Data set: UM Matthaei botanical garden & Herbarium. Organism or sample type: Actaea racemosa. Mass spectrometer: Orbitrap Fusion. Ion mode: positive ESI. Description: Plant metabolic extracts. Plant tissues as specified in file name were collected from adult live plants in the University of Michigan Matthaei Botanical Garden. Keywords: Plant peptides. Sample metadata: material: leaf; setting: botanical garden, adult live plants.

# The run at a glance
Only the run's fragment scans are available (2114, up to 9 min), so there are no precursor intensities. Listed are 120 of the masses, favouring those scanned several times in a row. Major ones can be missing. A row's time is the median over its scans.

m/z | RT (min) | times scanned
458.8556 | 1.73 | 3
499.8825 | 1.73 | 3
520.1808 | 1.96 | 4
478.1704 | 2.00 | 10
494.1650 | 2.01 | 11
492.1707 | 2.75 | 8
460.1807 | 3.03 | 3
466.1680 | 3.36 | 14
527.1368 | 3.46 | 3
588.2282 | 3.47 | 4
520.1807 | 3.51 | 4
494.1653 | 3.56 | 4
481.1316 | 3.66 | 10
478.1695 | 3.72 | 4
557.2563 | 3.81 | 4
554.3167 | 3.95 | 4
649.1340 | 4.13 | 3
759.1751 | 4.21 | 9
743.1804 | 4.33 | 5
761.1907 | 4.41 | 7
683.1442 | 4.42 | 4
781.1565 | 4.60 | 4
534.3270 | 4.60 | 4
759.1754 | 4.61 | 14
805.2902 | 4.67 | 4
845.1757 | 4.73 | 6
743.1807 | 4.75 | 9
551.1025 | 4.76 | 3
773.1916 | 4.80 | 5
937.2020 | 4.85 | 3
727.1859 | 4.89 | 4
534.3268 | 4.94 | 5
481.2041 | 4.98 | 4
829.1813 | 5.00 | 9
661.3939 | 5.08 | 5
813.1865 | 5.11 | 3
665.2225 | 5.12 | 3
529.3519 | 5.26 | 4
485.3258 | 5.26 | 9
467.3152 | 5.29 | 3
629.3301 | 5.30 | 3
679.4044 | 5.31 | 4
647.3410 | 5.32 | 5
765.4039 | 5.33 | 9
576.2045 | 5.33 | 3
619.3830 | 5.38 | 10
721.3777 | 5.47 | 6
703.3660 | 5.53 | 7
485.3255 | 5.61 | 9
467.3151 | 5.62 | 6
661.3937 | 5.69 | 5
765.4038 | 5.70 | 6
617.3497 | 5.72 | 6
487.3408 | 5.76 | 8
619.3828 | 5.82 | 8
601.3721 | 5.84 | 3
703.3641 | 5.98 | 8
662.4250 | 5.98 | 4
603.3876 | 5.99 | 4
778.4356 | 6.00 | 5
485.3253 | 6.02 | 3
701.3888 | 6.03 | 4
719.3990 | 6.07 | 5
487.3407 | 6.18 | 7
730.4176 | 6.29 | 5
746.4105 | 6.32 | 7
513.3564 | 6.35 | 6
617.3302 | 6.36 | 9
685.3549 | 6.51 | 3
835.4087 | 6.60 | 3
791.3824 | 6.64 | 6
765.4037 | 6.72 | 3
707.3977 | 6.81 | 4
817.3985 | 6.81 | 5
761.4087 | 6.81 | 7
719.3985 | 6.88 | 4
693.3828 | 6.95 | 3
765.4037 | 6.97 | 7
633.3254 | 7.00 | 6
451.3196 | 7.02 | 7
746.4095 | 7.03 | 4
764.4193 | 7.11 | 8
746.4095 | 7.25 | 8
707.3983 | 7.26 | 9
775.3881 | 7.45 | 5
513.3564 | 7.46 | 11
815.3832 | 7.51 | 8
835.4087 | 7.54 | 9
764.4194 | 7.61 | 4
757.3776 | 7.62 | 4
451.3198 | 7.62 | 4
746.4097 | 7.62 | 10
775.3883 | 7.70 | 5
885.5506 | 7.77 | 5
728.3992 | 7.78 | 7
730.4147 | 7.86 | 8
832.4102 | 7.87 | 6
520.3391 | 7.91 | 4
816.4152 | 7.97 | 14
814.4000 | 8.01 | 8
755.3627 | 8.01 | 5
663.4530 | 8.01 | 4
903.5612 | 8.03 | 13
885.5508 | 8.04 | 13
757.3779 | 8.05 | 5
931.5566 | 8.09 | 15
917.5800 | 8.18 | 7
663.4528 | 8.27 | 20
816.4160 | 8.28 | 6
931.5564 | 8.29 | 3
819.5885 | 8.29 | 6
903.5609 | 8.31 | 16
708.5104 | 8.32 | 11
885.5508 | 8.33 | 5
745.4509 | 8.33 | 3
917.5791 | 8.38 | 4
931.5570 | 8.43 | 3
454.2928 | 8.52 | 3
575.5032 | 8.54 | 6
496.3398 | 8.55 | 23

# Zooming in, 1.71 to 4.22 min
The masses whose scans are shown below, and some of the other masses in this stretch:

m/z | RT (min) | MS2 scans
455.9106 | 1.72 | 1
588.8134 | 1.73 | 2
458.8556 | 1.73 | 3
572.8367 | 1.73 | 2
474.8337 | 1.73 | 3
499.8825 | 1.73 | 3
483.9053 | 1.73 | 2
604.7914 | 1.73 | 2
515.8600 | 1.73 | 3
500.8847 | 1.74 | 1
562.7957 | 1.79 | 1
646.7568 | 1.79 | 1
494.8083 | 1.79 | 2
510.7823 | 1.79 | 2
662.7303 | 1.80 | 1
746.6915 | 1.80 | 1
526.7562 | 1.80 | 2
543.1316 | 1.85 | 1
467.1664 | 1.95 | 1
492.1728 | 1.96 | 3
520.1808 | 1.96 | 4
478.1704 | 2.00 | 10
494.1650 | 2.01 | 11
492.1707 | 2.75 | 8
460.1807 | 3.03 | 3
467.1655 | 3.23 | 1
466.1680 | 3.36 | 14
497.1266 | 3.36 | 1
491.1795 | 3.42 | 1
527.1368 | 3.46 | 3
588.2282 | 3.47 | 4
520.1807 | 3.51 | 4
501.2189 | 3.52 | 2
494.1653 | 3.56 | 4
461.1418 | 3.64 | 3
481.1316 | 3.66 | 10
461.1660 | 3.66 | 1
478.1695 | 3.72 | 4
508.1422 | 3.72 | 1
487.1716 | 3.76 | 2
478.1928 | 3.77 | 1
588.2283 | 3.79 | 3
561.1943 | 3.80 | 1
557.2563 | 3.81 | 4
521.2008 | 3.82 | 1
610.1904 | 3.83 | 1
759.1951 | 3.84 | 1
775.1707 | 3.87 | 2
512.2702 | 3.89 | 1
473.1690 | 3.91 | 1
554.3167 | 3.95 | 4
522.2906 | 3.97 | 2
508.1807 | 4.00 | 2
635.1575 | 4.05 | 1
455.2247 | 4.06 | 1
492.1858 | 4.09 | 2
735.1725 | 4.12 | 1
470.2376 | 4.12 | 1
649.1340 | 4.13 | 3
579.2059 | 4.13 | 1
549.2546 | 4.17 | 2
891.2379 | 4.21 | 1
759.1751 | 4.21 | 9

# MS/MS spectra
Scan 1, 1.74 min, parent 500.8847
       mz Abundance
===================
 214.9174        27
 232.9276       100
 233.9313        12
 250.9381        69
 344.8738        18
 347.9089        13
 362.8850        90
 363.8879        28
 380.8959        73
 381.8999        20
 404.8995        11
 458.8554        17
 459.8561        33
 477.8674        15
Reads as inorganic or metal-containing ion. (p = 0.65)

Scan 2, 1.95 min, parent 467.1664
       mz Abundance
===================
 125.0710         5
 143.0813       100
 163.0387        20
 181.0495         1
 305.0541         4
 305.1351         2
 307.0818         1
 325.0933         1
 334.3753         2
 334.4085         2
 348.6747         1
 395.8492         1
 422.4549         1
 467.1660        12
Tentative composition C24H28NaO8+. Another ion of the same compound would help confirm this. Much of the strong signal is not assigned to this ion.

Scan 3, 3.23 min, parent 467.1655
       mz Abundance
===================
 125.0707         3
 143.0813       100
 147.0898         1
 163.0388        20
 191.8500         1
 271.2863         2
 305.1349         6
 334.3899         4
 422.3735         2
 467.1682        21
Candidate ion formulas, none certain: C21H27N2O10+ 0.54. If right, neutral C21H26N2O10, [M+H]+. Assuming C21H27N2O10+: peaks explained: 305.1349 C12H21N2O7+, 163.0388 C9H7O3+, 143.0813 C6H11N2O2+.

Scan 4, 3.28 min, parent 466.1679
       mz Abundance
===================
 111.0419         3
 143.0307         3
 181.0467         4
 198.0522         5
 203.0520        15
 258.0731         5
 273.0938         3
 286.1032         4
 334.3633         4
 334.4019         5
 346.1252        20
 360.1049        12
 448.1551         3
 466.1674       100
Tentative composition C20H29NNaO10+. (p = 0.51).
Annotated peaks: 111.0419 C4H8NaO2+ | 143.0307 C4H8NaO4+ | 181.0467 C7H10NaO4+ | 198.0522 C10H9NNaO2+ | 203.0520 C6H12NaO6+ | 258.0731 C12H13NNaO4+ | 273.0938 C10H18NaO7+ | 346.1252 C16H21NNaO6+ | 360.1049 C16H19NNaO7+ | 466.1674 C20H29NNaO10+ (precursor)

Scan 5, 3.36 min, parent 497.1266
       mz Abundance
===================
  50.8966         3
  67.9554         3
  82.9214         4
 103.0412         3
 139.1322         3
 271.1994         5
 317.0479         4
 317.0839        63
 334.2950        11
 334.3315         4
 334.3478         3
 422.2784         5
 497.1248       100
Tentative composition C20H26NaO13+. (p = 0.73).
Annotated peaks: 317.0479 C10H14NaO10+ | 317.0839 C11H18NaO9+ | 497.1248 C20H26NaO13+ (precursor)

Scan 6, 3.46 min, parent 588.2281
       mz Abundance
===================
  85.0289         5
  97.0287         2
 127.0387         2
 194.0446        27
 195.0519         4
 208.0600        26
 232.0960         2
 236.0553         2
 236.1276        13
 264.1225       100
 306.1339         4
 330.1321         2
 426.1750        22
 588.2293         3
C26H38NO14+; most likely C26H37NO14 as [M+H]+. No structure assigned. (p = 0.80).
Annotated peaks: 85.0289 C4H5O2+ | 194.0446 C9H8NO4+ | 208.0600 C10H10NO4+ | 236.1276 C13H18NO3+ | 264.1225 C14H18NO4+ | 426.1750 C20H28NO9+ | 588.2293 C26H38NO14+ (precursor)

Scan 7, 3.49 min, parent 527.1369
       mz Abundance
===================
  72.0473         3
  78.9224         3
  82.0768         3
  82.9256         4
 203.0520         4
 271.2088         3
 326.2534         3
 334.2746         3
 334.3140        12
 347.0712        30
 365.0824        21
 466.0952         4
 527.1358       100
Ion formula C21H28NaO14+; adduct and structure open. This scan alone may not settle the call.

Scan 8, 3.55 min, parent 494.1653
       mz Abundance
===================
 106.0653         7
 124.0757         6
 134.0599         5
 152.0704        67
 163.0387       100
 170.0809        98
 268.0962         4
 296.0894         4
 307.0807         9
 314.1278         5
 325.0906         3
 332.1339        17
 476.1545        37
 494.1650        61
C23H28NO11+; most likely C23H27NO11 as [M+H]+. No structure assigned. (p = 0.91).
Annotated peaks: 106.0653 C7H8N+ | 124.0757 C7H10NO+ | 134.0599 C8H8NO+ | 152.0704 C8H10NO2+ | 163.0387 C9H7O3+ | 170.0809 C8H12NO3+ | 307.0807 C15H15O7+ | 332.1339 C14H22NO8+ | 476.1545 C23H26NO10+ loss of H2O | 494.1650 C23H28NO11+ (precursor)
Ranked candidates for C23H27NO11 [M+H]+: 0.13 Cc1ncc(COC2OC(COC(=O)C=Cc3ccc(O)c(O)c3)C(O)C(O)C2O)c(CO)c1O (in silico) | 0.87 something else

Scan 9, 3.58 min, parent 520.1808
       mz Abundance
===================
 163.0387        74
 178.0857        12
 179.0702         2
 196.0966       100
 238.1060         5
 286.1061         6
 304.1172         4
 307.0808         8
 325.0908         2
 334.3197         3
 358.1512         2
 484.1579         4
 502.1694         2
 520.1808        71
Ion formula C25H30NO11+; adduct and structure open. (p = 0.99). Class: Organooxygen compounds.
Annotated peaks: 163.0387 C9H7O3+ | 178.0857 C10H12NO2+ | 196.0966 C10H14NO3+ | 304.1172 C16H18NO5+ | 307.0808 C15H15O7+ | 520.1808 C25H30NO11+ (precursor)

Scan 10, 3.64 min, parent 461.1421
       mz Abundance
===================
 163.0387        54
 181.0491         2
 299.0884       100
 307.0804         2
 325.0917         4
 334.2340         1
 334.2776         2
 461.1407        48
C21H26NaO10+; most likely C21H26O10 as [M+Na]+. No structure assigned. (p = 0.73).
Annotated peaks: 163.0387 C9H7O3+ | 299.0884 C15H16NaO5+ | 461.1407 C21H26NaO10+ (precursor)

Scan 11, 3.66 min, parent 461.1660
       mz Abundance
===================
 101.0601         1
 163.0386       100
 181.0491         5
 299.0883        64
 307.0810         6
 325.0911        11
C20H29O12+; most likely C20H28O12 as [M+H]+. No structure assigned. (p = 0.92). Class: Fatty Acyls.
Annotated peaks: 163.0386 C9H7O3+ | 181.0491 C9H9O4+ | 325.0911 C15H17O8+
Ranked candidates for C20H28O12 [M+H]+: 0.11 CC(O)(CO)C(O)COC1OC(COC(=O)C=Cc2ccc(O)c(O)c2)C(O)C(O)C1O | 0.04 CC(O)(COC1OC(COC(=O)C=Cc2ccc(O)c(O)c2)C(O)C(O)C1O)C(O)CO (in silico) | 0.85 something else

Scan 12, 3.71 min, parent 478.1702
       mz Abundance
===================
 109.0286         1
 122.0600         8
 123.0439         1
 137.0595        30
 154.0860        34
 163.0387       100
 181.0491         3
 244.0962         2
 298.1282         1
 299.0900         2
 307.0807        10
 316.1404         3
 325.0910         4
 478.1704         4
C23H28NO10+; most likely C23H27NO10 as [M+H]+. No structure assigned. (p = 0.95). Class: Organooxygen compounds.
Annotated peaks: 122.0600 C7H8NO+ | 137.0595 C8H9O2+ | 154.0860 C8H12NO2+ | 163.0387 C9H7O3+ | 307.0807 C15H15O7+ | 325.0910 C15H17O8+ | 478.1704 C23H28NO10+ (precursor)
Ranked candidates for C23H27NO10 [M+H]+: 0.13 NCCc1ccc(OC2OC(COC(=O)C=Cc3ccc(O)c(O)c3)C(O)C(O)C2O)c(O)c1 (in silico) | 0.06 NCCc1ccc(O)c(OC2OC(COC(=O)C=Cc3ccc(O)c(O)c3)C(O)C(O)C2O)c1 (in silico) | 0.81 something else

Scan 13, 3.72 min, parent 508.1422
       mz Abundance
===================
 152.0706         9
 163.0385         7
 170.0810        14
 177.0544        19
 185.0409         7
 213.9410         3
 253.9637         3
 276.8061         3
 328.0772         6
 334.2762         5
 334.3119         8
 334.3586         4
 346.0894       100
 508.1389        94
Candidate ion formulas, none certain: C19H30N3O9S2+ 0.13. Precursor loses C6H10O5 to 346.0894.

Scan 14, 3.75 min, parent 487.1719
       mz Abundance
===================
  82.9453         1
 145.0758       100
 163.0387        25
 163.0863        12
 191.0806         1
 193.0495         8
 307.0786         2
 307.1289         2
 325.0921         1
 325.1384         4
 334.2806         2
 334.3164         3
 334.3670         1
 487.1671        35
Candidate ion formulas, none certain: C24H27N2O9+ 0.27; C25H31N2O4S2+ 0.12. Small ions: 145.0758 C9H9N2+.

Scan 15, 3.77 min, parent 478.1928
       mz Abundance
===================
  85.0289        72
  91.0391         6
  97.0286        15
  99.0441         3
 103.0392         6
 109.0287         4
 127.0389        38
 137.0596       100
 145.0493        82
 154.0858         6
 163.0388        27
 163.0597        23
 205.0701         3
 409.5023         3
Level 3: related to the [M+NH4]+ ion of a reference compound, C=CCc1ccc(OC2OC(COC3OC(CO)C(O)C(O)C3O)C(O)C(O)C2O)c(O)c1, with -CH2 (-14.0157 Da). So [M+NH4]+ of C20H28O12. The formula is firmer than the structure.
Annotated peaks: 85.0289 C4H5O2+ | 91.0391 C3H7O3+ | 97.0286 C5H5O2+ | 99.0441 C5H7O2+ | 109.0287 C6H5O2+ | 127.0389 C6H7O3+ | 137.0596 C8H9O2+ | 145.0493 C6H9O4+ | 163.0388 C9H7O3+ | 163.0597 C6H11O5+

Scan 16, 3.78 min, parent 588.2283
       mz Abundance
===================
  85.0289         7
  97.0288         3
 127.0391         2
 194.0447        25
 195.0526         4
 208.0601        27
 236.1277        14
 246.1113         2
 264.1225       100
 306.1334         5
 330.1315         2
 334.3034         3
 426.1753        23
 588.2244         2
C26H38NO14+; most likely C26H37NO14 as [M+H]+. No structure assigned. (p = 0.80).
Annotated peaks: 85.0289 C4H5O2+ | 194.0447 C9H8NO4+ | 208.0601 C10H10NO4+ | 236.1277 C13H18NO3+ | 264.1225 C14H18NO4+ | 306.1334 C16H20NO5+ | 426.1753 C20H28NO9+ | 588.2244 C26H38NO14+ (precursor)

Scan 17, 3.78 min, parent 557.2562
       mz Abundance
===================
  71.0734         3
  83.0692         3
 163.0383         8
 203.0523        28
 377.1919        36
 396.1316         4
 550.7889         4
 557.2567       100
Tentative composition C25H42NaO12+. (p = 0.77).
Annotated peaks: 163.0383 C9H7O3+ | 203.0523 C6H12NaO6+ | 377.1919 C19H30NaO6+ | 557.2567 C25H42NaO12+ (precursor)
Ranked candidates for C25H42O12 [M+Na]+: 0.11 CC1=C(C=CC(C)OC2OC(CO)C(O)C(O)C2O)C(C)(C)CC(OC2OC(CO)C(O)C(O)C2O)C1 | 0.89 something else

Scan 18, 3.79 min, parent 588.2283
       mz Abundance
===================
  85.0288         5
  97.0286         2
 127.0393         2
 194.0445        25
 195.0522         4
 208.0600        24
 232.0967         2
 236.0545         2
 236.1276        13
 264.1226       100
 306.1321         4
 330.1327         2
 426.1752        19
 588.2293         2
C26H38NO14+; most likely C26H37NO14 as [M+H]+. No structure assigned. (p = 0.80).
Annotated peaks: 85.0288 C4H5O2+ | 194.0445 C9H8NO4+ | 208.0600 C10H10NO4+ | 236.1276 C13H18NO3+ | 264.1226 C14H18NO4+ | 426.1752 C20H28NO9+ | 588.2293 C26H38NO14+ (precursor)

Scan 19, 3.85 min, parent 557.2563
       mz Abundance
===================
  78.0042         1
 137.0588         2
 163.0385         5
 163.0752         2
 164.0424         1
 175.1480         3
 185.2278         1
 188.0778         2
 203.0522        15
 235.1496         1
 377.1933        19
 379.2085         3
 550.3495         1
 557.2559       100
[M+Na]+ of C25H42O12; a weak lead is CC1=C(C=CC(C)OC2OC(CO)C(O)C(O)C2O)C(C)(C)CC(OC2OC(CO)C(O)C(O)C2O)C1 or something close to it. (p = 0.58). Class: Prenol lipids.
Annotated peaks: 163.0385 C9H7O3+ | 163.0752 C10H11O2+ | 175.1480 C13H19+ | 203.0522 C6H12NaO6+ | 377.1933 C19H30NaO6+ | 379.2085 C19H32NaO6+ | 557.2559 C25H42NaO12+ (precursor)

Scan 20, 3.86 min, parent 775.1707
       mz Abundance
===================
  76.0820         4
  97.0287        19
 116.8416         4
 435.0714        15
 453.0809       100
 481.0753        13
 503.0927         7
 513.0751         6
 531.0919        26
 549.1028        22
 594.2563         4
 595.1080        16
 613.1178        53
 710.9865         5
Precursor loses C6H10O5 to 613.1178, C6H12O6 to 595.1080. Small ions: 97.0287 C5H5O2+.

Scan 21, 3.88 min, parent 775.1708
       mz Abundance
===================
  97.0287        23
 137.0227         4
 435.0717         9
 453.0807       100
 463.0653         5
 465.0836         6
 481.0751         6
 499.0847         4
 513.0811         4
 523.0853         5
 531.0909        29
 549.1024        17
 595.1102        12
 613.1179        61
Precursor loses C6H10O5 to 613.1179, C6H12O6 to 595.1102. Small ions: 97.0287 C5H5O2+.

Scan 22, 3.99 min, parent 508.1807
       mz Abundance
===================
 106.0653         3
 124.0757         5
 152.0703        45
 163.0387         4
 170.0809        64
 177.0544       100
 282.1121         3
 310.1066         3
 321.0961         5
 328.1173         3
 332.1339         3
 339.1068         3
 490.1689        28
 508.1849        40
Ion formula C24H30NO11+; adduct and structure open. (p = 1.00).
Annotated peaks: 124.0757 C7H10NO+ | 152.0703 C8H10NO2+ | 163.0387 C9H7O3+ | 170.0809 C8H12NO3+ | 177.0544 C10H9O3+ | 321.0961 C16H17O7+ | 490.1689 C24H28NO10+ loss of H2O | 508.1849 C24H30NO11+ (precursor)

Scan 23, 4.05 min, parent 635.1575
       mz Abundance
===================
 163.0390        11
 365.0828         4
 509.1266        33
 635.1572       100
Ion formula C27H32NaO16+; adduct and structure open. (p = 0.98). Class: Cinnamic acids and derivatives.
Annotated peaks: 163.0390 C9H7O3+ | 365.0828 C15H18NaO9+ | 509.1266 C21H26NaO13+ | 635.1572 C27H32NaO16+ (precursor)

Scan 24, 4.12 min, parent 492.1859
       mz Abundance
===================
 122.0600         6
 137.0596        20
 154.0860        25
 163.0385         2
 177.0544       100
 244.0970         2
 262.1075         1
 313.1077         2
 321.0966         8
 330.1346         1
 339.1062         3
C24H30NO10+; most likely C24H29NO10 as [M+H]+. No structure assigned. (p = 0.95).
Annotated peaks: 122.0600 C7H8NO+ | 137.0596 C8H9O2+ | 154.0860 C8H12NO2+ | 177.0544 C10H9O3+ | 321.0966 C16H17O7+

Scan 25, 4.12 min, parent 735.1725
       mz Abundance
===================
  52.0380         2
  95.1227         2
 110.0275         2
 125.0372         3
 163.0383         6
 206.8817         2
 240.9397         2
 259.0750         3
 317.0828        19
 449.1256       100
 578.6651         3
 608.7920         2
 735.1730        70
[M+Na]+ of C31H36O19; a weak lead is Primflasine, O=c1c(OC2OC(CO)C(OC3OC(CO)C(O)C3OC3OCC(O)C(O)C3O)C(O)C2O)c(-c2ccc(O)cc2)oc2cc(O)cc(O)c12 or something close to it. (p = 0.51).
Annotated peaks: 163.0383 C9H7O3+ | 317.0828 C20H13O4+ | 735.1730 C31H36NaO19+ (precursor)
Ranked candidates for C31H36O19 [M+Na]+: 0.14 Primflasine, O=c1c(OC2OC(CO)C(OC3OC(CO)C(O)C3OC3OCC(O)C(O)C3O)C(O)C2O)c(-c2ccc(O)cc2)oc2cc(O)cc(O)c12 | 0.86 something else

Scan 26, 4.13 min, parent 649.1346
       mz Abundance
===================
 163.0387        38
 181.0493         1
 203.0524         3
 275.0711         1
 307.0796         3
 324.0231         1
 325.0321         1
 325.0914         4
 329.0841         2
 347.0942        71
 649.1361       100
Ion formula C27H30NaO17+; adduct and structure open. This scan alone may not settle the call. (p = 0.91).
Annotated peaks: 163.0387 C9H7O3+ | 203.0524 C6H12NaO6+ | 307.0796 C13H16NaO7+ | 347.0942 C12H20NaO10+ | 649.1361 C27H30NaO17+ (precursor)
Ranked candidates for C27H30O17 [M+Na]+: 0.05 Hypoletin 8-gentiobioside, O=c1cc(-c2ccc(O)c(O)c2)oc2c(OC3OC(COC4OC(CO)C(O)C(O)C4O)C(O)C(O)C3O)c(O)cc(O)c12 | 0.03 O=c1cc(-c2cc(O)c(O)c(OC3OC(COC4OC(CO)C(O)C(O)C4O)C(O)C(O)C3O)c2)oc2cc(O)cc(O)c12 | 0.03 O=c1cc(-c2ccc(O)c(O)c2)oc2cc(OC3OC(COC4OC(CO)C(O)C(O)C4O)C(O)C(O)C3O)c(O)c(O)c12 | 0.03 6-hydroxyluteolin 7-O-laminaribioside, O=c1cc(-c2ccc(O)c(O)c2)oc2cc(OC3OC(CO)C(O)C(OC4OC(CO)C(O)C(O)C4O)C3O)c(O)c(O)c12 | 0.86 something else

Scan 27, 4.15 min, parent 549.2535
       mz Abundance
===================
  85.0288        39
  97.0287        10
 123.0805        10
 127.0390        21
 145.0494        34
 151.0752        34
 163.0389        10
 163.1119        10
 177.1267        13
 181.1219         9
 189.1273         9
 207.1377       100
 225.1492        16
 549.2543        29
Ion formula C25H41O13+; adduct and structure open. (p = 1.00).
Annotated peaks: 85.0288 C4H5O2+ | 97.0287 C5H5O2+ | 123.0805 C8H11O+ | 127.0390 C6H7O3+ | 145.0494 C6H9O4+ | 151.0752 C9H11O2+ | 163.0389 C9H7O3+ | 163.1119 C11H15O+ | 177.1267 C12H17O+ | 181.1219 C11H17O2+ | 189.1273 C13H17O+ | 207.1377 C13H19O2+ | 225.1492 C13H21O3+ | 549.2543 C25H41O13+ (precursor)

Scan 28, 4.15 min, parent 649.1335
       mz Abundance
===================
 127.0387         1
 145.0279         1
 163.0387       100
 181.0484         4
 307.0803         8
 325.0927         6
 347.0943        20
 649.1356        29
Tentative composition C27H30NaO17+. This scan alone may not settle the call. (p = 0.87).
Annotated peaks: 163.0387 C9H7O3+ | 325.0927 C15H17O8+ | 347.0943 C12H20NaO10+ | 649.1356 C27H30NaO17+ (precursor)
Ranked candidates for C27H30O17 [M+Na]+: 0.05 Hypoletin 8-gentiobioside, O=c1cc(-c2ccc(O)c(O)c2)oc2c(OC3OC(COC4OC(CO)C(O)C(O)C4O)C(O)C(O)C3O)c(O)cc(O)c12 | 0.03 O=c1cc(-c2cc(O)c(O)c(OC3OC(COC4OC(CO)C(O)C(O)C4O)C(O)C(O)C3O)c2)oc2cc(O)cc(O)c12 | 0.03 O=c1cc(-c2ccc(O)c(O)c2)oc2cc(OC3OC(COC4OC(CO)C(O)C(O)C4O)C(O)C(O)C3O)c(O)c(O)c12 | 0.03 6-hydroxyluteolin 7-O-laminaribioside, O=c1cc(-c2ccc(O)c(O)c2)oc2cc(OC3OC(CO)C(O)C(OC4OC(CO)C(O)C(O)C4O)C3O)c(O)c(O)c12 | 0.86 something else

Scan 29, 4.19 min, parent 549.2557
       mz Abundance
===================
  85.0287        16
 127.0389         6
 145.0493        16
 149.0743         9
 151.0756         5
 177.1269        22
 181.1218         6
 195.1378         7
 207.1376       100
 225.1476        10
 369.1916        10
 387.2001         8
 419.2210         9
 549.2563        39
Tentative composition C25H41O13+. (p = 0.81).
Annotated peaks: 85.0287 C4H5O2+ | 127.0389 C6H7O3+ | 145.0493 C6H9O4+ | 151.0756 C9H11O2+ | 177.1269 C12H17O+ | 181.1218 C11H17O2+ | 195.1378 C12H19O2+ | 207.1376 C13H19O2+ | 225.1476 C13H21O3+ | 369.1916 C19H29O7+ | 387.2001 C19H31O8+ | 549.2563 C25H41O13+ (precursor)

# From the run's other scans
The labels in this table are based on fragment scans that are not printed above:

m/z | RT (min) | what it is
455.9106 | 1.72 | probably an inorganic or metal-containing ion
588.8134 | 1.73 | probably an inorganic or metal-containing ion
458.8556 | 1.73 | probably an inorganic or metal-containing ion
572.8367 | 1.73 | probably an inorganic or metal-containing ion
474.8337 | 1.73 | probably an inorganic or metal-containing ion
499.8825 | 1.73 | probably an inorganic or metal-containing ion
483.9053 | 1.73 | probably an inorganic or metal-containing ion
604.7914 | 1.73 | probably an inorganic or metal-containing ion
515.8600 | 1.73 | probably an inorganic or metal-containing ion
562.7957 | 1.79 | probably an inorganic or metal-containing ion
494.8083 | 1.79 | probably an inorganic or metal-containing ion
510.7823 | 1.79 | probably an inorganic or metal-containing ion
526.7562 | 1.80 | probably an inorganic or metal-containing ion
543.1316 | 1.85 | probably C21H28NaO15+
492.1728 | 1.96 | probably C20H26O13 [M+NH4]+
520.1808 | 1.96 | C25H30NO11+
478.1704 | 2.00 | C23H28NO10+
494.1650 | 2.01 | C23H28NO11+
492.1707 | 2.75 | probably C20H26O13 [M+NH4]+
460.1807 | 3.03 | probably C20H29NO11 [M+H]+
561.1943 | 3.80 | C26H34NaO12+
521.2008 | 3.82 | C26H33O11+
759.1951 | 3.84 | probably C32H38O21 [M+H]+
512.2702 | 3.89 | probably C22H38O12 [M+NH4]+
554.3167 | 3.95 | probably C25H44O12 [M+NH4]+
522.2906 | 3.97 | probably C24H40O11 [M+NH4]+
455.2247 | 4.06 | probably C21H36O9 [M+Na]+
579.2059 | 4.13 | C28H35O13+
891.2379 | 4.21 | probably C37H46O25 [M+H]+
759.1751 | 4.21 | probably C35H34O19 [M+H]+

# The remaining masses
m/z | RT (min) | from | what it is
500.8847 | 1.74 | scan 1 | probably an inorganic or metal-containing ion
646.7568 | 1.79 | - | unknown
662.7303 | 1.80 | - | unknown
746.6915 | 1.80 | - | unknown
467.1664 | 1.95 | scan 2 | tentatively C24H28NaO8+ (the spectrum may be mixed)
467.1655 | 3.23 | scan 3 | unknown
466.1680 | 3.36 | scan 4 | tentatively C20H29NNaO10+
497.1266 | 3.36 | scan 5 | tentatively C20H26NaO13+
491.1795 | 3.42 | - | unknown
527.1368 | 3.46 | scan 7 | probably C21H28NaO14+
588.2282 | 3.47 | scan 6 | probably C26H37NO14 [M+H]+
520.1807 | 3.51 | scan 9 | C25H30NO11+
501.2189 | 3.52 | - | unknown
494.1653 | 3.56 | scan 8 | probably C23H27NO11 [M+H]+
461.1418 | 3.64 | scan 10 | probably C21H26O10 [M+Na]+
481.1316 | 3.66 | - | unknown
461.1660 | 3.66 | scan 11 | probably C20H28O12 [M+H]+
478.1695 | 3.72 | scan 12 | probably C23H27NO10 [M+H]+
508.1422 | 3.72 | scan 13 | unknown
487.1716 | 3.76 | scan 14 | unknown
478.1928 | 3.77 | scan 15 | probably C20H28O12 [M+NH4]+
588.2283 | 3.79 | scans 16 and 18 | probably C26H37NO14 [M+H]+
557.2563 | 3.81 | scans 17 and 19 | tentatively CC1=C(C=CC(C)OC2OC(CO)C(O)C(O)C2O)C(C)(C)CC(OC2OC(CO)C(O)C(O)C2O)C1 or an isomer, C25H42O12 [M+Na]+
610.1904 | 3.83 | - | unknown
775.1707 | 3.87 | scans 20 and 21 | unknown
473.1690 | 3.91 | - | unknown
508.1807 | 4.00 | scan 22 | C24H30NO11+
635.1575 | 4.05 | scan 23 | C27H32NaO16+
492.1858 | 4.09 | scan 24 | probably C24H29NO10 [M+H]+
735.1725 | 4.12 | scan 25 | tentatively Primflasine or an isomer, C31H36O19 [M+Na]+
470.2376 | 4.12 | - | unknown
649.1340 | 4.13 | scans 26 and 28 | probably C27H30NaO17+
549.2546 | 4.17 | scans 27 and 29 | C25H41O13+